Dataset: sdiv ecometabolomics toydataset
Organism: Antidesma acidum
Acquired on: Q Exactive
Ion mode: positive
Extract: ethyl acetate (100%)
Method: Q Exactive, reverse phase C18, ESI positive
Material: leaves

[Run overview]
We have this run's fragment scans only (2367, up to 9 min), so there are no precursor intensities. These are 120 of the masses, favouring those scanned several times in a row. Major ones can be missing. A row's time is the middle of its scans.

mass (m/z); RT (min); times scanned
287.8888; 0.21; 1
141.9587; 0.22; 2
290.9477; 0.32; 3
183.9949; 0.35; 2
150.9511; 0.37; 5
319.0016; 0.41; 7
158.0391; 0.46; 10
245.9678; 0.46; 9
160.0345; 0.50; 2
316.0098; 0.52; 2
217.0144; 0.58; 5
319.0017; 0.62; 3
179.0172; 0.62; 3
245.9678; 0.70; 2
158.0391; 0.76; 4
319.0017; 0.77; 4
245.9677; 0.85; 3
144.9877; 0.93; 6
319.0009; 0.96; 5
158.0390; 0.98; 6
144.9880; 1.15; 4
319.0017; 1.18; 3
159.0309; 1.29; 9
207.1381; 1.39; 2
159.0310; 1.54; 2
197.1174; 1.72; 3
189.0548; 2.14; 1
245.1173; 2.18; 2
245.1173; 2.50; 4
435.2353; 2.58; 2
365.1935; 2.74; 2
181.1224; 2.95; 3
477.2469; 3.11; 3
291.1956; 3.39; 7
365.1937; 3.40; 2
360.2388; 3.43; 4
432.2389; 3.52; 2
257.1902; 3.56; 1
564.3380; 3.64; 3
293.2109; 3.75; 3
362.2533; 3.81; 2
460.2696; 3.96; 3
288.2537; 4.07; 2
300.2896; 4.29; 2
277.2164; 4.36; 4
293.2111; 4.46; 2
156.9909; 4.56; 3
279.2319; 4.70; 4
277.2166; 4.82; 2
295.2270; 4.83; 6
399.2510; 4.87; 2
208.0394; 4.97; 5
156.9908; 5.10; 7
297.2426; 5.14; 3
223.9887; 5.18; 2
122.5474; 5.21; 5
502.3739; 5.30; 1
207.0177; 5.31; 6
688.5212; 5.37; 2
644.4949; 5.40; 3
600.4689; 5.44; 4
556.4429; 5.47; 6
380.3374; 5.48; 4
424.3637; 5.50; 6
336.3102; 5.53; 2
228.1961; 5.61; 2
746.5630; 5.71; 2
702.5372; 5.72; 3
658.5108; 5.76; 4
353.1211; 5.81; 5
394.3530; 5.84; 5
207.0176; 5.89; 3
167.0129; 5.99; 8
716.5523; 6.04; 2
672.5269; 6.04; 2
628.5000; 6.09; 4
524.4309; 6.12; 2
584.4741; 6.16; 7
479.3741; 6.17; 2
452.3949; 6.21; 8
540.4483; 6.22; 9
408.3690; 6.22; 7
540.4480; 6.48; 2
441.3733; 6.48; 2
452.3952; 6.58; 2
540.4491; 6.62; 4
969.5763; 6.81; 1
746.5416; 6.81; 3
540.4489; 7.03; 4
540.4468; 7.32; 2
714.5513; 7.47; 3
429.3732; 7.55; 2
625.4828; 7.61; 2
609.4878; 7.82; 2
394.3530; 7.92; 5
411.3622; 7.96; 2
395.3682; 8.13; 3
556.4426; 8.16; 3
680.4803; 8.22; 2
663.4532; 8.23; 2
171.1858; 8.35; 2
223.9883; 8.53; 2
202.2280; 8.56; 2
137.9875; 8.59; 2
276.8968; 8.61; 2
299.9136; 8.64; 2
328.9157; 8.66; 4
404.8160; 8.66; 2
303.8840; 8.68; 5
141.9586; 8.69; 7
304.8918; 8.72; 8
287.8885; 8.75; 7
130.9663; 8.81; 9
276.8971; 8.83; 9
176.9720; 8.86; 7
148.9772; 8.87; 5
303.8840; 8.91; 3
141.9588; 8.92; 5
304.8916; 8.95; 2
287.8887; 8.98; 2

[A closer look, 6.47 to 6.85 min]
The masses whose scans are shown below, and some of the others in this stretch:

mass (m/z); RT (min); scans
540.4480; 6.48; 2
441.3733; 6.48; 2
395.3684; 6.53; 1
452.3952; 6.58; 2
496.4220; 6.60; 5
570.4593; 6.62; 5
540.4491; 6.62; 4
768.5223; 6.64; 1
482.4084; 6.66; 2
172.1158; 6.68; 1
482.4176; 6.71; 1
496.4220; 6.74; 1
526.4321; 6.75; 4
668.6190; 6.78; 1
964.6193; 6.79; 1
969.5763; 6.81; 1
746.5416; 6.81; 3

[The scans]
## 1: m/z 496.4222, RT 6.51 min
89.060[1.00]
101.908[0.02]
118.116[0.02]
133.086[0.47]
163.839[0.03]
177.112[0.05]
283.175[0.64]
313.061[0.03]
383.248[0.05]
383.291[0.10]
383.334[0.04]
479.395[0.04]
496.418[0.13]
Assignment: Likely formula C26H54O7 ([M+NH4]+, ion C26H58NO7+). Class: Organooxygen compounds.
Peak assignments: 283.175 C12H27O7+ | 496.418 precursor

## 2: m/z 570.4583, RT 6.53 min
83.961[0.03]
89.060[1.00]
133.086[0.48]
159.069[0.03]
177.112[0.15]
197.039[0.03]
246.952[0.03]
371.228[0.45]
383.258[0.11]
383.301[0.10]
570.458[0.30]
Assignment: Likely formula C29H60O9 ([M+NH4]+, ion C29H64NO9+). Class: Organooxygen compounds.
Peak assignments: 89.060 C4H9O2+ | 133.086 C6H13O3+ | 371.228 C16H35O9+ (loss of C13H29N) | 570.458 precursor
Possible structures for C29H60O9 [M+NH4]+ (probability): CCCCCCCCCCCC(C)OCCOCCOCCOCCOCCOCCOCCOCCO: 26% | CCCCCCCCCCCCCOCCOCCOCCOCCOCCOCCOCCOCCO: 14% | CCCCCCCCCCC(CC)OCCOCCOCCOCCOCCOCCOCCOCCO (in silico): 4% | CCCCCCC(CCCCCC)OCCOCCOCCOCCOCCOCCOCCOCCO (in silico): 3% | none of these: 53%

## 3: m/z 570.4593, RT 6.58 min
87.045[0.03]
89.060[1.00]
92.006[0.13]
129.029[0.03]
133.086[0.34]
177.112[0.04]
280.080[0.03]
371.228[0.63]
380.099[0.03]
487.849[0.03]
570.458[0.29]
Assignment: Likely formula C29H60O9 ([M+NH4]+, ion C29H64NO9+). Class: Organooxygen compounds.
Peak assignments: 89.060 C4H9O2+ | 133.086 C6H13O3+ | 177.112 C8H17O4+ | 371.228 C16H35O9+ (loss of C13H29N) | 570.458 precursor
Possible structures for C29H60O9 [M+NH4]+ (probability): CCCCCCCCCCCC(C)OCCOCCOCCOCCOCCOCCOCCOCCO: 26% | CCCCCCCCCCCCCOCCOCCOCCOCCOCCOCCOCCOCCO: 14% | CCCCCCCCCCC(CC)OCCOCCOCCOCCOCCOCCOCCOCCO (in silico): 4% | CCCCCCC(CCCCCC)OCCOCCOCCOCCOCCOCCOCCOCCO (in silico): 3% | none of these: 53%

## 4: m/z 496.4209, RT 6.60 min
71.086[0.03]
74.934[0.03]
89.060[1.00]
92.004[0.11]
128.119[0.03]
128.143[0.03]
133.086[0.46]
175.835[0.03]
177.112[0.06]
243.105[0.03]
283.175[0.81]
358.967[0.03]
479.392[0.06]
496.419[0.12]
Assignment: Likely formula C26H54O7 ([M+NH4]+, ion C26H58NO7+). Class: Organooxygen compounds.
Peak assignments: 283.175 C12H27O7+ | 496.419 precursor

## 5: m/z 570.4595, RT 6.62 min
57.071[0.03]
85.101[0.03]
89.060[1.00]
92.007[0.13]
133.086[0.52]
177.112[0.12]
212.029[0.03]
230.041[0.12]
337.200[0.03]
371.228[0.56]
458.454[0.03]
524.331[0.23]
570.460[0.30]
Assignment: Likely formula C29H60O9 ([M+NH4]+, ion C29H64NO9+). Class: Organooxygen compounds.
Peak assignments: 89.060 C4H9O2+ | 133.086 C6H13O3+ | 177.112 C8H17O4+ | 371.228 C16H35O9+ (loss of C13H29N) | 570.460 precursor
Possible structures for C29H60O9 [M+NH4]+ (probability): CCCCCCCCCCCC(C)OCCOCCOCCOCCOCCOCCOCCOCCO: 26% | CCCCCCCCCCCCCOCCOCCOCCOCCOCCOCCOCCOCCO: 14% | CCCCCCCCCCC(CC)OCCOCCOCCOCCOCCOCCOCCOCCO (in silico): 4% | CCCCCCC(CCCCCC)OCCOCCOCCOCCOCCOCCOCCOCCO (in silico): 3% | none of these: 53%

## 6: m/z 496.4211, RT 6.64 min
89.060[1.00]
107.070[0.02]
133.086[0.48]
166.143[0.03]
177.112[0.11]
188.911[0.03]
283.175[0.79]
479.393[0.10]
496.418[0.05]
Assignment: Likely formula C26H54O7 ([M+NH4]+, ion C26H58NO7+). Class: Organooxygen compounds.
Peak assignments: 283.175 C12H27O7+ | 496.418 precursor

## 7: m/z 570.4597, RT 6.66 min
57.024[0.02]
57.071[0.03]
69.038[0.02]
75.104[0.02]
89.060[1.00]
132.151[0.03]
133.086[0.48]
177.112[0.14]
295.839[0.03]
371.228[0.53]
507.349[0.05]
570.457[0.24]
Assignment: Likely formula C29H60O9 ([M+NH4]+, ion C29H64NO9+). Class: Organooxygen compounds.
Peak assignments: 89.060 C4H9O2+ | 133.086 C6H13O3+ | 177.112 C8H17O4+ | 371.228 C16H35O9+ (loss of C13H29N) | 570.457 precursor
Possible structures for C29H60O9 [M+NH4]+ (probability): CCCCCCCCCCCC(C)OCCOCCOCCOCCOCCOCCOCCOCCO: 26% | CCCCCCCCCCCCCOCCOCCOCCOCCOCCOCCOCCOCCO: 14% | CCCCCCCCCCC(CC)OCCOCCOCCOCCOCCOCCOCCOCCO (in silico): 4% | CCCCCCC(CCCCCC)OCCOCCOCCOCCOCCOCCOCCOCCO (in silico): 3% | none of these: 53%

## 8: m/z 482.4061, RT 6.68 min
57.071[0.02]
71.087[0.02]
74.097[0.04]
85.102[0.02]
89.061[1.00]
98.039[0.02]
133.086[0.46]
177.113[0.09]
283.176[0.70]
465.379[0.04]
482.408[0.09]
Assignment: Likely formula C25H52O7 ([M+NH4]+, ion C25H56NO7+). Class: Organooxygen compounds.
Peak assignments: 283.176 C12H27O7+ (loss of C13H29N) | 465.379 C25H53O7+ (loss of NH3) | 482.408 precursor
Possible structures for C25H52O7 [M+NH4]+ (probability): CCCCCCCCCCCCCOCCOCCOCCOCCOCCOCCO: 28% | CCCCCCCCCCCC(C)OCCOCCOCCOCCOCCOCCO (in silico): 6% | none of these: 66%

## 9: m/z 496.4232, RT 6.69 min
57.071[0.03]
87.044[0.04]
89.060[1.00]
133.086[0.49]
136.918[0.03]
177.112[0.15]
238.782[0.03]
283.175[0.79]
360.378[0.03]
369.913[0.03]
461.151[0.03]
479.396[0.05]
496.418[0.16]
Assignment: Likely formula C26H54O7 ([M+NH4]+, ion C26H58NO7+). Class: Organooxygen compounds.
Peak assignments: 283.175 C12H27O7+ | 479.396 C26H55O7+ (loss of NH3) | 496.418 precursor

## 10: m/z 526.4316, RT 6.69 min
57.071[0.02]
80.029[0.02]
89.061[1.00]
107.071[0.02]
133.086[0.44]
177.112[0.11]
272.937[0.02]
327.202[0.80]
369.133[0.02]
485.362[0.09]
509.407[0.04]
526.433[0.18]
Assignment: Likely formula C27H56O8 ([M+NH4]+, ion C27H60NO8+). Class: Organooxygen compounds.
Peak assignments: 327.202 C14H31O8+ (loss of C13H29N) | 509.407 C27H57O8+ (loss of NH3) | 526.433 precursor
Possible structures for C27H56O8 [M+NH4]+ (probability): CCCCCCCCCCCCCOCCOCCOCCOCCOCCOCCOCCO: 19% | CCCCCCCCCCCC(C)OCCOCCOCCOCCOCCOCCOCCO (in silico): 10% | none of these: 71%

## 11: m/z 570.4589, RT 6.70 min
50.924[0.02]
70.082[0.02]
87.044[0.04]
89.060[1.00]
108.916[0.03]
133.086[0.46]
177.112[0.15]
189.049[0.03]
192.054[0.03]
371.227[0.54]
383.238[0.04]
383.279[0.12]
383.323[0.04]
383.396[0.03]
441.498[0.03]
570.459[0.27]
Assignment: Likely formula C29H60O9 ([M+NH4]+, ion C29H64NO9+). Class: Organooxygen compounds.
Peak assignments: 89.060 C4H9O2+ | 133.086 C6H13O3+ | 177.112 C8H17O4+ | 371.227 C16H35O9+ (loss of C13H29N) | 570.459 precursor
Possible structures for C29H60O9 [M+NH4]+ (probability): CCCCCCCCCCCC(C)OCCOCCOCCOCCOCCOCCOCCOCCO: 26% | CCCCCCCCCCCCCOCCOCCOCCOCCOCCOCCOCCOCCO: 14% | CCCCCCCCCCC(CC)OCCOCCOCCOCCOCCOCCOCCOCCO (in silico): 4% | CCCCCCC(CCCCCC)OCCOCCOCCOCCOCCOCCOCCOCCO (in silico): 3% | none of these: 53%

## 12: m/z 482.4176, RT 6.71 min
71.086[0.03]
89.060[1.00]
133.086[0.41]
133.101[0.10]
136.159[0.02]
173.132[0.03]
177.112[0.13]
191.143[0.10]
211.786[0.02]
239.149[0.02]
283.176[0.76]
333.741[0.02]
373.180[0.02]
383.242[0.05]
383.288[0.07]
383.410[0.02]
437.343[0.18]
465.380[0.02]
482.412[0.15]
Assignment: No confident match or formula.

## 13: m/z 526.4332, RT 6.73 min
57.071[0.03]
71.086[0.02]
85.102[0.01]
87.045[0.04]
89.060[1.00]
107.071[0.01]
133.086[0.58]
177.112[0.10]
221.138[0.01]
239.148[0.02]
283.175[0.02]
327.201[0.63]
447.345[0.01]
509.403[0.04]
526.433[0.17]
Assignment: Likely formula C27H56O8 ([M+NH4]+, ion C27H60NO8+). Class: Organooxygen compounds.
Peak assignments: 87.045 C4H7O2+ | 327.201 C14H31O8+ (loss of C13H29N) | 526.433 precursor
Possible structures for C27H56O8 [M+NH4]+ (probability): CCCCCCCCCCCCCOCCOCCOCCOCCOCCOCCOCCO: 19% | CCCCCCCCCCCC(C)OCCOCCOCCOCCOCCOCCOCCO (in silico): 10% | none of these: 71%

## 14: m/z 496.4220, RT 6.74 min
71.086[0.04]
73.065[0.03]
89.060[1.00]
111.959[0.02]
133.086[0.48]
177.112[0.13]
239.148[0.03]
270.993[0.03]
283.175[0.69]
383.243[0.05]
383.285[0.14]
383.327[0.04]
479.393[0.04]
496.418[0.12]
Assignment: Likely formula C26H54O7 ([M+NH4]+, ion C26H58NO7+). Class: Organooxygen compounds.
Peak assignments: 71.086 C5H11+ | 283.175 C12H27O7+ | 496.418 precursor

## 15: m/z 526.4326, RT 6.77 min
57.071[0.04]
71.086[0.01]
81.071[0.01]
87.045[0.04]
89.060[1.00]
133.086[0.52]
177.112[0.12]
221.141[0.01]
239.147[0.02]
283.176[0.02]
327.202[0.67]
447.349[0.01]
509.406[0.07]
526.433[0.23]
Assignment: Likely formula C27H56O8 ([M+NH4]+, ion C27H60NO8+). Class: Organooxygen compounds.
Peak assignments: 57.071 C4H9+ | 327.202 C14H31O8+ (loss of C13H29N) | 509.406 C27H57O8+ (loss of NH3) | 526.433 precursor
Possible structures for C27H56O8 [M+NH4]+ (probability): CCCCCCCCCCCCCOCCOCCOCCOCCOCCOCCOCCO: 19% | CCCCCCCCCCCC(C)OCCOCCOCCOCCOCCOCCOCCO (in silico): 10% | none of these: 71%

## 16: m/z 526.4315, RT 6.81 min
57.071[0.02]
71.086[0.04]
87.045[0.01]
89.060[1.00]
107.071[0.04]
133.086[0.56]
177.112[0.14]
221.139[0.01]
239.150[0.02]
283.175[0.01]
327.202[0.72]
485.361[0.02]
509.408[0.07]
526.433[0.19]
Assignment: Likely formula C27H56O8 ([M+NH4]+, ion C27H60NO8+). Class: Organooxygen compounds.
Peak assignments: 327.202 C14H31O8+ (loss of C13H29N) | 509.408 C27H57O8+ (loss of NH3) | 526.433 precursor
Possible structures for C27H56O8 [M+NH4]+ (probability): CCCCCCCCCCCCCOCCOCCOCCOCCOCCOCCOCCO: 19% | CCCCCCCCCCCC(C)OCCOCCOCCOCCOCCOCCOCCO (in silico): 10% | none of these: 71%

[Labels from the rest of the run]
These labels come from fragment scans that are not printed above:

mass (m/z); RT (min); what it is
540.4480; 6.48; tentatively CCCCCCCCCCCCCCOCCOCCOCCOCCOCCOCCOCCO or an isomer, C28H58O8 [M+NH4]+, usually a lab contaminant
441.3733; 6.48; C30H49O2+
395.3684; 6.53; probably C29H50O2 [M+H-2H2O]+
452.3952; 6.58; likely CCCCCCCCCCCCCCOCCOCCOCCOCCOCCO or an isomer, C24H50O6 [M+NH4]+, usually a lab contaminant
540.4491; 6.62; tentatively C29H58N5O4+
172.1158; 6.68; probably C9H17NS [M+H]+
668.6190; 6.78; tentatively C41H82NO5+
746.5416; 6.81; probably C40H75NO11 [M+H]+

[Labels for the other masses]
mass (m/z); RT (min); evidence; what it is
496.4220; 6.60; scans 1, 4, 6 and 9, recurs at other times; probably C26H54O7 [M+NH4]+ (perhaps background, or a peak's tail)
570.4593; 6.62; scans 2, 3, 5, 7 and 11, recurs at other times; probably C29H60O9 [M+NH4]+ (perhaps background, or a peak's tail)
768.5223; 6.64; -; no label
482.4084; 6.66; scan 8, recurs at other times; probably C25H52O7 [M+NH4]+ (perhaps background, or a peak's tail)
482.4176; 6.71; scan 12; no label
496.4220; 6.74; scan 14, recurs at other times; probably C26H54O7 [M+NH4]+ (perhaps background, or a peak's tail)
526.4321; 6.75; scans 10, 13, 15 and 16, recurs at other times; probably C27H56O8 [M+NH4]+ (perhaps background, or a peak's tail)
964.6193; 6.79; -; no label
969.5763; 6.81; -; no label